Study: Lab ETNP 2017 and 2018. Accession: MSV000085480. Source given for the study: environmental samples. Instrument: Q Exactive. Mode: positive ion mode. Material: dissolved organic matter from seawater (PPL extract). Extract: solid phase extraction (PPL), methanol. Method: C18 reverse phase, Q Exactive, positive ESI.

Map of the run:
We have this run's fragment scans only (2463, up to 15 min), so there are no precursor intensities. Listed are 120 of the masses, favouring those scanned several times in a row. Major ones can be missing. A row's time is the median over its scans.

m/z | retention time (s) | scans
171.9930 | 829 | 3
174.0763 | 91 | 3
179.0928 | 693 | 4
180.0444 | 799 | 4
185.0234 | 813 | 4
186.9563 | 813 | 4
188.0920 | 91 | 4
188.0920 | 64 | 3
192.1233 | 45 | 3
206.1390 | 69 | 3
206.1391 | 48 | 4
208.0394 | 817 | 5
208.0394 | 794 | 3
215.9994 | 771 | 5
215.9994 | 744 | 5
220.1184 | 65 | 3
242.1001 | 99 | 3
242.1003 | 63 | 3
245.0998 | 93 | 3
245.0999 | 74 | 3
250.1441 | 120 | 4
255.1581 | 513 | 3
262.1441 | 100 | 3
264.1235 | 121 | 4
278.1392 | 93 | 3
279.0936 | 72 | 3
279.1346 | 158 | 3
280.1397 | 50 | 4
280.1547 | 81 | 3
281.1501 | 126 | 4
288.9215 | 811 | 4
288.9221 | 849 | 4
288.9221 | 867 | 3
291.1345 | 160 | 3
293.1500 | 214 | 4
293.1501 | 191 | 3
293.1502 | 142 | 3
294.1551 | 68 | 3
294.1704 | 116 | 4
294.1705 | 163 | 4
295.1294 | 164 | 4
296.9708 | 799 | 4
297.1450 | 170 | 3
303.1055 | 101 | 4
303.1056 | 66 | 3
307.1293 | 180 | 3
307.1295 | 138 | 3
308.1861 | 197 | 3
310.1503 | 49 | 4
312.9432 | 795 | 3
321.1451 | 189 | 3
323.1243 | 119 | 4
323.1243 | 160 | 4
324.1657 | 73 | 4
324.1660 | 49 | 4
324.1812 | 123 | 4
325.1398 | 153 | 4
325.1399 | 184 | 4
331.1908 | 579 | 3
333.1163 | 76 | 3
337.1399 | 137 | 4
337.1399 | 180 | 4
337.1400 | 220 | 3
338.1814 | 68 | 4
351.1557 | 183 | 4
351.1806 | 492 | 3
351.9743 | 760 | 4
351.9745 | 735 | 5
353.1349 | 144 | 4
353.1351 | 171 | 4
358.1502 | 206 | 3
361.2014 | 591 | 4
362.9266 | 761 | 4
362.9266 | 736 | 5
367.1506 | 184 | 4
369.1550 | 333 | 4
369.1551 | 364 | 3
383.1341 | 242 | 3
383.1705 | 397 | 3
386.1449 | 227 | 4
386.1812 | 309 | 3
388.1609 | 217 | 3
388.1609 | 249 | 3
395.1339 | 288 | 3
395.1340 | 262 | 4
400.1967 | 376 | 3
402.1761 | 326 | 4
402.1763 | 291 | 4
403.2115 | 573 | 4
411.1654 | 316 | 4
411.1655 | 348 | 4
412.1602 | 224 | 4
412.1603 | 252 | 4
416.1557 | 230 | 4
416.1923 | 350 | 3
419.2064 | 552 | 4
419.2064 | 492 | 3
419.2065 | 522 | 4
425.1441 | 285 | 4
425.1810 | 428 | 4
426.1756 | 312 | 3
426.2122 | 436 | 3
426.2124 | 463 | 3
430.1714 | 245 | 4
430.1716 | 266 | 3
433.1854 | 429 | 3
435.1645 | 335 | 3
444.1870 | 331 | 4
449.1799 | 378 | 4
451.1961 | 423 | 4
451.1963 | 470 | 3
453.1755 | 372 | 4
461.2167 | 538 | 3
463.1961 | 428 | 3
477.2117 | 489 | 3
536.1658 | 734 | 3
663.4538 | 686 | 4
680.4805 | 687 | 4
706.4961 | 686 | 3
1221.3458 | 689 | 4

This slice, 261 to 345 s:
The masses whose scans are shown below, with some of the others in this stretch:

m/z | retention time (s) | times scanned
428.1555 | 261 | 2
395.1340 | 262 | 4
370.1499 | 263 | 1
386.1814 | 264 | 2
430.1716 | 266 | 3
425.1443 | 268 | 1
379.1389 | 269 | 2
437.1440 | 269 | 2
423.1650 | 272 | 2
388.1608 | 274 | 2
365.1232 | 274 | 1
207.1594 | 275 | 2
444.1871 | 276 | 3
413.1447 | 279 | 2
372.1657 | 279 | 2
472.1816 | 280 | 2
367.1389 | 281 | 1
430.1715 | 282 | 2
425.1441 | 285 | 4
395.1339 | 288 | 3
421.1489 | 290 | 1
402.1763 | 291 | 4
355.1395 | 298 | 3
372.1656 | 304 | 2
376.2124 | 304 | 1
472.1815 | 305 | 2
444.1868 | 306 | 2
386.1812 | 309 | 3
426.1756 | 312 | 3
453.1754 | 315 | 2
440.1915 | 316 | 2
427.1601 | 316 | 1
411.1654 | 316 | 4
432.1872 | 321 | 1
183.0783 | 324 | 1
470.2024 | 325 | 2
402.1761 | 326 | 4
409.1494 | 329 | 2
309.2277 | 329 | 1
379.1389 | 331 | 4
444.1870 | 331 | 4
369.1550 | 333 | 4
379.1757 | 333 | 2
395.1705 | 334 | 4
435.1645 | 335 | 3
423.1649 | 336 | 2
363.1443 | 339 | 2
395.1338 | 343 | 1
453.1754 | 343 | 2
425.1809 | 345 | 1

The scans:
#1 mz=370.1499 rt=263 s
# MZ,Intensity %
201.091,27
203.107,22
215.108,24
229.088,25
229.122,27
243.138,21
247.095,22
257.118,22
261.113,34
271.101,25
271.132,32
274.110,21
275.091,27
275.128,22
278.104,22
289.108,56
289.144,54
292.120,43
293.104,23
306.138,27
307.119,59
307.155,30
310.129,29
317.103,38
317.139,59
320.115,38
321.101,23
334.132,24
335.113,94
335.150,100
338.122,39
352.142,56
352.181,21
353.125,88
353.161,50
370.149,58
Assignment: The ion is C17H24NO8+.

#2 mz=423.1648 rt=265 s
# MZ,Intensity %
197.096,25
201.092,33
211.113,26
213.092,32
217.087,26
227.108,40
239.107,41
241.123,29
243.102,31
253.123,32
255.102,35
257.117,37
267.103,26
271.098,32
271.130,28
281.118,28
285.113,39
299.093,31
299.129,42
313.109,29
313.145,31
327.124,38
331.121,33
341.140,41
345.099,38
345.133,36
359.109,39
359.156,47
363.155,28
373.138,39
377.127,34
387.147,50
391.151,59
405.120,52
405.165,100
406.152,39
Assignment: C21H27O9+; most likely C21H26O9 as [M+H]+. No structure assigned.
Annotated peaks: 345.133 = C19H21O6+ (C2H6O3 lost) | 341.140 = C20H21O5+ | 327.124 = C19H19O5+ | 313.145 = C19H21O4+ | 299.129 = C18H19O4+ | 285.113 = C17H17O4+ | 281.118 = C18H17O3+ | 257.117 = C16H17O3+ | 255.102 = C16H15O3+ | 253.123 = C17H17O2+ | 243.102 = C15H15O3+ | 241.123 = C16H17O2+ | 239.107 = C16H15O2+ | 227.108 = C15H15O2+ | 213.092 = C14H13O2+ | 211.113 = C15H15O+ | 201.092 = C13H13O2+ | 197.096 = C14H13O+

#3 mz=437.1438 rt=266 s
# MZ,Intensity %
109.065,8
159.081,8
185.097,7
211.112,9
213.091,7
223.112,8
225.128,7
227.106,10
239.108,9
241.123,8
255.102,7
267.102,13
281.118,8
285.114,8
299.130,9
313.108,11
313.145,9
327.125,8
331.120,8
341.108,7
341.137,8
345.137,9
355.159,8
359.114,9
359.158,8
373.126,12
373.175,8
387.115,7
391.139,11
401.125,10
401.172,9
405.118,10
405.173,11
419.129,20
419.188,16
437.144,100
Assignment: Tentative composition C19H26NaO10+. Another ion of the same compound would help confirm this.

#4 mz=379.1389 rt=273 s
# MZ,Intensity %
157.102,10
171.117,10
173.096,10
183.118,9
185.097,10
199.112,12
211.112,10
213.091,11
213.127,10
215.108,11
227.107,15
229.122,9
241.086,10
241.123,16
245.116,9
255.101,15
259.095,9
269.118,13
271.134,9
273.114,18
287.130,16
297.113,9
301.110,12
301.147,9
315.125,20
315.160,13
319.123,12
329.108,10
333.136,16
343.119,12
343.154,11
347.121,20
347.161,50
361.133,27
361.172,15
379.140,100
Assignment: The ion is C19H23O8+. A better scan would help confirm this.

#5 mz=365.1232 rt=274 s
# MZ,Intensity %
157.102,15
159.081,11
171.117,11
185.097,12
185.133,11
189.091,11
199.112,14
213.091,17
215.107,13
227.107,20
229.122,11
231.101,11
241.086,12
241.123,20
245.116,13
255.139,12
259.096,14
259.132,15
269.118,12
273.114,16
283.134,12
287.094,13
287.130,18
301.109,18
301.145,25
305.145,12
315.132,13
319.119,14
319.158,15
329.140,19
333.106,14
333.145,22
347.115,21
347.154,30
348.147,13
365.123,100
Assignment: Likely calcium adduct ion: CaC16H25N2O3S+.

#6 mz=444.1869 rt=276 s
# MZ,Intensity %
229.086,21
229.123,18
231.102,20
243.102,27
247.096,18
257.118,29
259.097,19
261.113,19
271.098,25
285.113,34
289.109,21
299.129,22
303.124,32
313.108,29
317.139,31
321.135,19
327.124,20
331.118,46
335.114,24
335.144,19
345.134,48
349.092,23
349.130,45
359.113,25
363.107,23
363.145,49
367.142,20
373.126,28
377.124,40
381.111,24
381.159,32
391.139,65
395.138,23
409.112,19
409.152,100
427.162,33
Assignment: C20H30NO10+; most likely C20H26O10 as [M+NH4]+. No structure assigned.
Annotated peaks: 427.162 = C20H27O10+ (NH3 lost) | 391.139 = C20H23O8+ (2 H2O + NH3 lost) | 377.124 = C19H21O8+ | 363.145 = C19H23O7+ | 363.107 = C18H19O8+ | 359.113 = C19H19O7+ | 349.130 = C18H21O7+ | 349.092 = C17H17O8+ | 345.134 = C19H21O6+ | 331.118 = C18H19O6+ | 321.135 = C17H21O6+ | 317.139 = C18H21O5+ | 313.108 = C18H17O5+ | 303.124 = C17H19O5+ | 299.129 = C18H19O4+ | 285.113 = C17H17O4+ | 261.113 = C15H17O4+ | 247.096 = C14H15O4+ | 243.102 = C15H15O3+ | 231.102 = C14H15O3+ | 229.123 = C15H17O2+ | 229.086 = C14H13O3+

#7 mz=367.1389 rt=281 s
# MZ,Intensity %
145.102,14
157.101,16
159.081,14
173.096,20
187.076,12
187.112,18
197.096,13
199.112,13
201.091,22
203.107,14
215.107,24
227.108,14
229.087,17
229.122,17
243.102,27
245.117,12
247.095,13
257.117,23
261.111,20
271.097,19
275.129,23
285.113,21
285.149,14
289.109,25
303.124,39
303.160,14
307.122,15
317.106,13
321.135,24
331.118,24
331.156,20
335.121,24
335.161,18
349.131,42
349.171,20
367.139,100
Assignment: C18H23O8+; most likely C18H22O8 as [M+H]+. No structure assigned.
Annotated peaks: 367.139 = C18H23O8+ precursor | 331.118 = C18H19O6+ (2 H2O lost) | 303.124 = C17H19O5+ (CH2O2 + H2O lost) | 285.113 = C17H17O4+ | 275.129 = C16H19O4+ (C2H4O4 lost) | 271.097 = C16H15O4+ | 257.117 = C16H17O3+ | 245.117 = C15H17O3+ | 243.102 = C15H15O3+ | 229.122 = C15H17O2+ | 229.087 = C14H13O3+ | 227.108 = C15H15O2+ | 215.107 = C14H15O2+ | 203.107 = C13H15O2+ | 201.091 = C13H13O2+ | 199.112 = C14H15O+ | 197.096 = C14H13O+ | 187.112 = C13H15O+ | 187.076 = C12H11O2+ | 173.096 = C12H13O+ | 159.081 = C11H11O+ | 157.101 = C12H13+ | 145.102 = C11H13+

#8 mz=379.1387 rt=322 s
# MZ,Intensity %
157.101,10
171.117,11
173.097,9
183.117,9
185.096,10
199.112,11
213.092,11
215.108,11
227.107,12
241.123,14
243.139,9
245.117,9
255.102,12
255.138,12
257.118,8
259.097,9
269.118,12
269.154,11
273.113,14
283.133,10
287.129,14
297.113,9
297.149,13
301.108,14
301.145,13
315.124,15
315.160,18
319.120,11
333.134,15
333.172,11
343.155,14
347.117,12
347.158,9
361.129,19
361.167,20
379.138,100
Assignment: The ion is C19H23O8+.
Annotated peaks: 379.138 = C19H23O8+ precursor | 361.129 = C19H21O7+ (H2O lost) | 333.134 = C18H21O6+ (CH2O2 lost) | 315.124 = C18H19O5+ (CH2O2 + H2O lost) | 301.145 = C18H21O4+ (CH2O4 lost) | 301.108 = C17H17O5+ (C2H6O3 lost) | 297.113 = C18H17O4+ | 283.133 = C18H19O3+ (CH4O5 lost) | 273.113 = C16H17O4+ | 269.118 = C17H17O3+ | 259.097 = C15H15O4+ | 257.118 = C16H17O3+ | 255.138 = C17H19O2+ | 255.102 = C16H15O3+ | 245.117 = C15H17O3+ | 243.139 = C16H19O2+ | 241.123 = C16H17O2+ | 227.107 = C15H15O2+ | 215.108 = C14H15O2+ | 213.092 = C14H13O2+ | 199.112 = C14H15O+ | 185.096 = C13H13O+ | 183.117 = C14H15+ | 173.097 = C12H13O+ | 171.117 = C13H15+ | 157.101 = C12H13+

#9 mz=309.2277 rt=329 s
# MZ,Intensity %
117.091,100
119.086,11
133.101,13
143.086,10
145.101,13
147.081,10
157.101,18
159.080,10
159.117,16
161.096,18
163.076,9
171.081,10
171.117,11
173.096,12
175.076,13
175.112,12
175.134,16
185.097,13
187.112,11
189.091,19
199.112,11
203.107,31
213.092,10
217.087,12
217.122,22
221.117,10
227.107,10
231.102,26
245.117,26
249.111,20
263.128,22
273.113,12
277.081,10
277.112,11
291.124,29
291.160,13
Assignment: C15H33O6+; most likely C15H32O6 as [M+H]+. No structure assigned. Much of the strong signal is not assigned to this ion.

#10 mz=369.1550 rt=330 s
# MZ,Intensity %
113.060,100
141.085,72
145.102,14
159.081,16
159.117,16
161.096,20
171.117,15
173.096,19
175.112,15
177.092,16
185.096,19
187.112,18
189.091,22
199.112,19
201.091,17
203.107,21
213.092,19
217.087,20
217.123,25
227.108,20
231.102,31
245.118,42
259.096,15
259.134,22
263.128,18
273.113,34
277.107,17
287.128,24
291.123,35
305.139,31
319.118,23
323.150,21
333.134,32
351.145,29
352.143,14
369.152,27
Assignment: C18H25O8+; most likely C18H24O8 as [M+H]+. No structure assigned.
Candidates for C18H24O8 [M+H]+, with the chance of each: CC1C(=O)OC2CC34C5OC(=O)C3(OC(O)C4C(C(C)(C)C)C5O)C21O, p=0.06 | 2-[3,5,7-tris(carboxymethyl)-1-adamantyl]acetic acid, O=C(O)CC12CC3(CC(=O)O)CC(CC(=O)O)(C1)CC(CC(=O)O)(C2)C3, p=0.05 | COC1C2OC(=O)C(C2(O)C(C)C)C2(O)C3OC3C3(CCC(=O)O3)C12C (in silico), p=0.04 | COC1OC(=O)C2(C)C(OC(C)=O)C34CC(=O)OC3(C)CCC4(O)C12C, p=0.04 | something else, p=0.81
Annotated peaks: 369.152 = C18H25O8+ precursor | 351.145 = C18H23O7+ (H2O lost) | 333.134 = C18H21O6+ (2 H2O lost) | 323.150 = C17H23O6+ (CH2O2 lost) | 319.118 = C17H19O6+ | 305.139 = C17H21O5+ (CH2O2 + H2O lost) | 291.123 = C16H19O5+ (C2H6O3 lost) | 287.128 = C17H19O4+ | 277.107 = C15H17O5+ (C3H8O3 lost) | 273.113 = C16H17O4+ | 263.128 = C15H19O4+ | 259.134 = C16H19O3+ | 245.118 = C15H17O3+ | 231.102 = C14H15O3+ | 227.108 = C15H15O2+ | 217.123 = C14H17O2+ | 217.087 = C13H13O3+ | 203.107 = C13H15O2+ | 201.091 = C13H13O2+ | 199.112 = C14H15O+ | 189.091 = C12H13O2+ | 187.112 = C13H15O+ | 185.096 = C13H13O+ | 177.092 = C11H13O2+ | 175.112 = C12H15O+ | 173.096 = C12H13O+ | 171.117 = C13H15+ | 161.096 = C11H13O+ | 159.117 = C12H15+ | 159.081 = C11H11O+ | 145.102 = C11H13+ | 113.060 = C6H9O2+

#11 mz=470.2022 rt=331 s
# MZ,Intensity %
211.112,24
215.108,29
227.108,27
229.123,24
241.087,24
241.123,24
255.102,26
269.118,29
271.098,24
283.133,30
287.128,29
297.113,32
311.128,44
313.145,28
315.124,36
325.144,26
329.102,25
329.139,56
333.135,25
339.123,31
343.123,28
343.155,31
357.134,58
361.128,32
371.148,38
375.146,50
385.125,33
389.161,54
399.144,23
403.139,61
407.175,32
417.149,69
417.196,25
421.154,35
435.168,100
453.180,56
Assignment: C22H32NO10+; most likely C22H28O10 as [M+NH4]+. No structure assigned.
Annotated peaks: 403.139 = C21H23O8+ | 399.144 = C22H23O7+ | 371.148 = C21H23O6+ | 361.128 = C19H21O7+ | 357.134 = C20H21O6+ | 343.155 = C20H23O5+ | 339.123 = C20H19O5+ | 333.135 = C18H21O6+ | 329.139 = C19H21O5+ | 325.144 = C20H21O4+ | 313.145 = C19H21O4+ | 311.128 = C19H19O4+ | 287.128 = C17H19O4+ | 255.102 = C16H15O3+ | 241.123 = C16H17O2+ | 241.087 = C15H13O3+ | 229.123 = C15H17O2+ | 227.108 = C15H15O2+ | 215.108 = C14H15O2+ | 211.112 = C15H15O+

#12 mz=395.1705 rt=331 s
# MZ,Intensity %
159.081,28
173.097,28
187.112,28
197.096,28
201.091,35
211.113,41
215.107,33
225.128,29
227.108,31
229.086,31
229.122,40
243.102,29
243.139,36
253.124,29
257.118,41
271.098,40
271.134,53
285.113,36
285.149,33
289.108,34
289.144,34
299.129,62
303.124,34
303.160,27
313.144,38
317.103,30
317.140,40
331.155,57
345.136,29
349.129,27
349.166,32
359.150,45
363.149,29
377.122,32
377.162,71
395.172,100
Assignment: C20H27O8+; most likely C20H26O8 as [M+H]+. No structure assigned.
Annotated peaks: 395.172 = C20H27O8+ precursor | 359.150 = C20H23O6+ (2 H2O lost) | 349.166 = C19H25O6+ (CH2O2 lost) | 349.129 = C18H21O7+ (C2H6O lost) | 331.155 = C19H23O5+ (CH2O2 + H2O lost) | 317.103 = C17H17O6+ | 313.144 = C19H21O4+ | 303.160 = C18H23O4+ (C2H4O4 lost) | 303.124 = C17H19O5+ (C3H8O3 lost) | 299.129 = C18H19O4+ | 289.144 = C17H21O4+ | 289.108 = C16H17O5+ | 285.149 = C18H21O3+ | 285.113 = C17H17O4+ | 271.134 = C17H19O3+ | 257.118 = C16H17O3+ | 253.124 = C17H17O2+ | 243.139 = C16H19O2+ | 243.102 = C15H15O3+ | 229.122 = C15H17O2+ | 229.086 = C14H13O3+ | 227.108 = C15H15O2+ | 225.128 = C16H17O+ | 215.107 = C14H15O2+ | 211.113 = C15H15O+ | 201.091 = C13H13O2+ | 197.096 = C14H13O+ | 187.112 = C13H15O+ | 173.097 = C12H13O+ | 159.081 = C11H11O+

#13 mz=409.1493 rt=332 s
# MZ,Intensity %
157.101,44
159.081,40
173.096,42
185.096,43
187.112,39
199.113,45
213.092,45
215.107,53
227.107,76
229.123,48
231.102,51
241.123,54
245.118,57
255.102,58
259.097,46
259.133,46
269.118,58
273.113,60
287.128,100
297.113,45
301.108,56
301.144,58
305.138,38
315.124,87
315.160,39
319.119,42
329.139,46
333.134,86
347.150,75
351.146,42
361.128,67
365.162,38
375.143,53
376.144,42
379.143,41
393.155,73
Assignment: C20H25O9+; most likely C20H24O9 as [M+H]+. No structure assigned.
Annotated peaks: 361.128 = C19H21O7+ (CH4O2 lost) | 347.150 = C19H23O6+ (CH2O3 lost) | 333.134 = C18H21O6+ (C2H4O3 lost) | 329.139 = C19H21O5+ (CH4O4 lost) | 319.119 = C17H19O6+ (C3H6O3 lost) | 315.124 = C18H19O5+ (C2H6O4 lost) | 305.138 = C17H21O5+ | 301.144 = C18H21O4+ | 301.108 = C17H17O5+ | 297.113 = C18H17O4+ | 287.128 = C17H19O4+ | 273.113 = C16H17O4+ | 269.118 = C17H17O3+ | 259.133 = C16H19O3+ | 259.097 = C15H15O4+ | 255.102 = C16H15O3+ | 245.118 = C15H17O3+ | 241.123 = C16H17O2+ | 231.102 = C14H15O3+ | 229.123 = C15H17O2+ | 227.107 = C15H15O2+ | 215.107 = C14H15O2+ | 213.092 = C14H13O2+ | 199.113 = C14H15O+ | 187.112 = C13H15O+ | 185.096 = C13H13O+ | 173.096 = C12H13O+ | 159.081 = C11H11O+ | 157.101 = C12H13+

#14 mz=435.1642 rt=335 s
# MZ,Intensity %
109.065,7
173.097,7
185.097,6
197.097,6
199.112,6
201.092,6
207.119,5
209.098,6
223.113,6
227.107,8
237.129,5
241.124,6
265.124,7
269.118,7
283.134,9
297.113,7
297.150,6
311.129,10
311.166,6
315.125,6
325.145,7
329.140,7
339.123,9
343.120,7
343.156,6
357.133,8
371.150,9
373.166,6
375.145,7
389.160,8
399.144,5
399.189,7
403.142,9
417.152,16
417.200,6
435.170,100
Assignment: Likely metal adduct ion.

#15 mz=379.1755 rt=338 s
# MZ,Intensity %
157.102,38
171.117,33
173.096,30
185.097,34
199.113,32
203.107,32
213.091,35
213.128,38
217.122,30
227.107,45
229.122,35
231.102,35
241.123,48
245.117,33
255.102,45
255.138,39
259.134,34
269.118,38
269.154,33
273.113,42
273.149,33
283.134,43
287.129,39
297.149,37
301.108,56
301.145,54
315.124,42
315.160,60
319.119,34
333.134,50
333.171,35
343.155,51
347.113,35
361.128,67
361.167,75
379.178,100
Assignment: C20H27O7+; most likely C20H26O7 as [M+H]+. No structure assigned.
Annotated peaks: 379.178 = C20H27O7+ precursor | 343.155 = C20H23O5+ (2 H2O lost) | 333.171 = C19H25O5+ (CH2O2 lost) | 333.134 = C18H21O6+ (C2H6O lost) | 315.160 = C19H23O4+ (CH2O2 + H2O lost) | 315.124 = C18H19O5+ | 301.145 = C18H21O4+ (C2H6O3 lost) | 301.108 = C17H17O5+ | 297.149 = C19H21O3+ | 287.129 = C17H19O4+ (C3H8O3 lost) | 283.134 = C18H19O3+ | 273.149 = C17H21O3+ | 273.113 = C16H17O4+ | 269.154 = C18H21O2+ | 269.118 = C17H17O3+ | 259.134 = C16H19O3+ | 255.138 = C17H19O2+ | 245.117 = C15H17O3+ | 241.123 = C16H17O2+ | 231.102 = C14H15O3+ | 229.122 = C15H17O2+ | 227.107 = C15H15O2+ | 217.122 = C14H17O2+ | 213.128 = C15H17O+ | 213.091 = C14H13O2+ | 203.107 = C13H15O2+ | 199.113 = C14H15O+ | 185.097 = C13H13O+ | 173.096 = C12H13O+ | 171.117 = C13H15+ | 157.102 = C12H13+

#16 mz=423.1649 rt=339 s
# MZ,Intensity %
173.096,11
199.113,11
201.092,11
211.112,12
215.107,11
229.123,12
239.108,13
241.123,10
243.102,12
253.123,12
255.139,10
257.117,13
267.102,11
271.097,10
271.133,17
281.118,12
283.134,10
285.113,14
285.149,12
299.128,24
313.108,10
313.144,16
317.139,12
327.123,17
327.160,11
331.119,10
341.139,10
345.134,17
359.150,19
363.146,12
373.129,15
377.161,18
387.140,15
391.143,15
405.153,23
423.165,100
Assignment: C21H27O9+; most likely C21H26O9 as [M+H]+. No structure assigned.
Annotated peaks: 423.165 = C21H27O9+ precursor | 377.161 = C20H25O7+ (CH2O2 lost) | 373.129 = C20H21O7+ | 359.150 = C20H23O6+ (CH2O2 + H2O lost) | 345.134 = C19H21O6+ (C2H6O3 lost) | 341.139 = C20H21O5+ | 331.119 = C18H19O6+ (C3H8O3 lost) | 327.160 = C20H23O4+ (CH4O5 lost) | 327.123 = C19H19O5+ | 317.139 = C18H21O5+ | 313.144 = C19H21O4+ | 313.108 = C18H17O5+ | 299.128 = C18H19O4+ | 285.149 = C18H21O3+ | 285.113 = C17H17O4+ | 283.134 = C18H19O3+ | 281.118 = C18H17O3+ | 271.133 = C17H19O3+ | 271.097 = C16H15O4+ | 257.117 = C16H17O3+ | 255.139 = C17H19O2+ | 253.123 = C17H17O2+ | 243.102 = C15H15O3+ | 241.123 = C16H17O2+ | 229.123 = C15H17O2+ | 215.107 = C14H15O2+ | 211.112 = C15H15O+ | 201.092 = C13H13O2+ | 199.113 = C14H15O+ | 173.096 = C12H13O+

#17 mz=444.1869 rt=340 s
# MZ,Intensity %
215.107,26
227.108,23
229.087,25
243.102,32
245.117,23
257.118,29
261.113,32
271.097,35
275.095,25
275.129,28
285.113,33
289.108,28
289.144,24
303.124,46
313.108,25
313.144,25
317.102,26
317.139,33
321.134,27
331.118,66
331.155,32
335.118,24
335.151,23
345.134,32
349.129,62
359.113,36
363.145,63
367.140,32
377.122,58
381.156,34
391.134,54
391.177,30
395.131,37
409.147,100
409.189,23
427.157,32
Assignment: C20H30NO10+; most likely C20H26O10 as [M+NH4]+. No structure assigned.
Annotated peaks: 381.156 = C19H25O8+ (CH5NO2 lost) | 367.140 = C18H23O8+ (C2H7NO2 lost) | 363.145 = C19H23O7+ | 359.113 = C19H19O7+ | 349.129 = C18H21O7+ | 345.134 = C19H21O6+ | 335.151 = C18H23O6+ | 331.155 = C19H23O5+ | 331.118 = C18H19O6+ | 321.134 = C17H21O6+ | 317.139 = C18H21O5+ | 317.102 = C17H17O6+ | 313.144 = C19H21O4+ | 313.108 = C18H17O5+ | 303.124 = C17H19O5+ | 289.144 = C17H21O4+ | 285.113 = C17H17O4+ | 275.129 = C16H19O4+ | 261.113 = C15H17O4+ | 245.117 = C15H17O3+ | 243.102 = C15H15O3+ | 229.087 = C14H13O3+ | 227.108 = C15H15O2+ | 215.107 = C14H15O2+

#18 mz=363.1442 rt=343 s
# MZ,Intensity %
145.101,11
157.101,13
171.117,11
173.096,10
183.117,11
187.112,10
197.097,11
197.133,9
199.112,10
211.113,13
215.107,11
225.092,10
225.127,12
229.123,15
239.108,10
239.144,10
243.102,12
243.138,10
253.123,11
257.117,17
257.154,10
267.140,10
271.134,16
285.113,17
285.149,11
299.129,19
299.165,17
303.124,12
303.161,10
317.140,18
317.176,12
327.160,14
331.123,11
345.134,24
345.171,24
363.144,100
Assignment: C19H23O7+; most likely C19H22O7 as [M+H]+. No structure assigned.
Annotated peaks: 363.144 = C19H23O7+ precursor | 345.134 = C19H21O6+ (H2O lost) | 317.140 = C18H21O5+ (CH2O2 lost) | 299.129 = C18H19O4+ (CH2O2 + H2O lost) | 285.149 = C18H21O3+ (CH2O4 lost) | 285.113 = C17H17O4+ (C2H6O3 lost) | 271.134 = C17H19O3+ (C2H4O4 lost) | 257.154 = C17H21O2+ | 257.117 = C16H17O3+ | 253.123 = C17H17O2+ | 243.138 = C16H19O2+ | 243.102 = C15H15O3+ | 239.144 = C17H19O+ | 239.108 = C16H15O2+ | 229.123 = C15H17O2+ | 225.127 = C16H17O+ | 225.092 = C15H13O2+ | 215.107 = C14H15O2+ | 211.113 = C15H15O+ | 199.112 = C14H15O+ | 197.133 = C15H17+ | 197.097 = C14H13O+ | 187.112 = C13H15O+ | 183.117 = C14H15+ | 173.096 = C12H13O+ | 171.117 = C13H15+ | 157.101 = C12H13+ | 145.101 = C11H13+

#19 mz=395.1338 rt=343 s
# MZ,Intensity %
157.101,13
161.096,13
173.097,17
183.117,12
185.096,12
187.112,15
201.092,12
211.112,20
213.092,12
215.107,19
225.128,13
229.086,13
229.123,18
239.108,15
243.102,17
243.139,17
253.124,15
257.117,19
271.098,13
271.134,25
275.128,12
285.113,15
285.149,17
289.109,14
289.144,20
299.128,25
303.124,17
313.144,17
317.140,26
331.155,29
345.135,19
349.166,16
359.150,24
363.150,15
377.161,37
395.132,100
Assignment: C19H23O9+; most likely C19H22O9 as [M+H]+. No structure assigned. A better scan would help confirm this.
Annotated peaks: 395.132 = C19H23O9+ precursor | 317.140 = C18H21O5+ (CH2O4 lost) | 299.128 = C18H19O4+ (CH4O5 lost) | 289.144 = C17H21O4+ | 285.113 = C17H17O4+ | 275.128 = C16H19O4+ | 271.134 = C17H19O3+ | 271.098 = C16H15O4+ | 257.117 = C16H17O3+ | 243.139 = C16H19O2+ | 243.102 = C15H15O3+ | 229.123 = C15H17O2+ | 229.086 = C14H13O3+ | 225.128 = C16H17O+ | 215.107 = C14H15O2+ | 213.092 = C14H13O2+ | 211.112 = C15H15O+ | 201.092 = C13H13O2+ | 187.112 = C13H15O+ | 185.096 = C13H13O+ | 183.117 = C14H15+ | 173.097 = C12H13O+ | 161.096 = C11H13O+ | 157.101 = C12H13+

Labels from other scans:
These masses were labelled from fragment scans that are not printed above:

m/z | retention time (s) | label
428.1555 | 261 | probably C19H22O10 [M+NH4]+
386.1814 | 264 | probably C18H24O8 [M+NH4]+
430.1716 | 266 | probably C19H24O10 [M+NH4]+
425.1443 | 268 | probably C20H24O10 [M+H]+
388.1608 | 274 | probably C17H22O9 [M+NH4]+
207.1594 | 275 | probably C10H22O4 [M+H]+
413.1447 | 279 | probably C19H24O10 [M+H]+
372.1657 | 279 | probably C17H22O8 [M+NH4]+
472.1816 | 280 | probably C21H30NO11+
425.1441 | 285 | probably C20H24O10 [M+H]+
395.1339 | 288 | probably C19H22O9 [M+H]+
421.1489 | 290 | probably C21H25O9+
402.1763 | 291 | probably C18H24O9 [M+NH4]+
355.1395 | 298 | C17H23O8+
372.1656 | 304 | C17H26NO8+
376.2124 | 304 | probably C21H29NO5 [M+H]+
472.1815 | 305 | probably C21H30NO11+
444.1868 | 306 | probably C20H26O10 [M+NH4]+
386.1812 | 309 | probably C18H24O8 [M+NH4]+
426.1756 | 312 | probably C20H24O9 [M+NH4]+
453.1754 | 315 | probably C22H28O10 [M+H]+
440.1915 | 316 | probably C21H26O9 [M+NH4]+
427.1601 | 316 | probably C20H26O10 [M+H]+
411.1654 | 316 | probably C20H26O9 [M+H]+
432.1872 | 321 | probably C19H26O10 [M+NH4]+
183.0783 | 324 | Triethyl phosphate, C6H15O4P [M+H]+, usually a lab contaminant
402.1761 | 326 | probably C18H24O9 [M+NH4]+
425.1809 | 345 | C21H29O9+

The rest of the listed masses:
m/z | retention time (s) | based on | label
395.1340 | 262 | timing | probably [M+H-H2O]+ of the molecule that gives 430.1716 (C19H24O10)
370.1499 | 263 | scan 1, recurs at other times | probably C17H24NO8+ (perhaps background, or a peak's tail)
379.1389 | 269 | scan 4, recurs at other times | probably C19H23O8+ (perhaps background, or a peak's tail)
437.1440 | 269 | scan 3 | tentatively C19H26NaO10+
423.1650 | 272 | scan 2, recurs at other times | probably C21H26O9 [M+H]+ (perhaps background, or a peak's tail)
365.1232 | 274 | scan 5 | probably a calcium adduct ion
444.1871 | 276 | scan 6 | probably C20H26O10 [M+NH4]+
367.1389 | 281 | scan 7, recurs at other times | probably C18H22O8 [M+H]+ (perhaps background, or a peak's tail)
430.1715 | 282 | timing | probably [M+NH4]+ of the molecule that gives 413.1447 (C19H24O10)
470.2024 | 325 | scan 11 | probably C22H28O10 [M+NH4]+
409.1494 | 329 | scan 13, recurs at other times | probably C20H24O9 [M+H]+ (perhaps background, or a peak's tail)
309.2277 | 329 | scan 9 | probably C15H32O6 [M+H]+ (the spectrum may be mixed)
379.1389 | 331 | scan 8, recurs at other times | C19H23O8+ (perhaps background, or a peak's tail)
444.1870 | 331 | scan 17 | probably C20H26O10 [M+NH4]+
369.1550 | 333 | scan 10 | probably C18H24O8 [M+H]+
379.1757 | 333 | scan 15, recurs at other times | probably C20H26O7 [M+H]+ (perhaps background, or a peak's tail)
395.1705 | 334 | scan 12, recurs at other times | probably C20H26O8 [M+H]+ (perhaps background, or a peak's tail)
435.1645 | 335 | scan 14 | probably a metal adduct ion
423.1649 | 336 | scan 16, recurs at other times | probably C21H26O9 [M+H]+ (perhaps background, or a peak's tail)
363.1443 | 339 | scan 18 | probably C19H22O7 [M+H]+
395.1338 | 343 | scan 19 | probably C19H22O9 [M+H]+
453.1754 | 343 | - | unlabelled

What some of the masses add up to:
- At 266 s, 2 masses probably come from one molecule, C19H24O10: 430.1716 [M+NH4]+ and 395.1340 [M+H-H2O]+.
- At 279 s, 2 masses probably come from one molecule, C19H24O10: 413.1447 [M+H]+ and 430.1715 [M+NH4]+.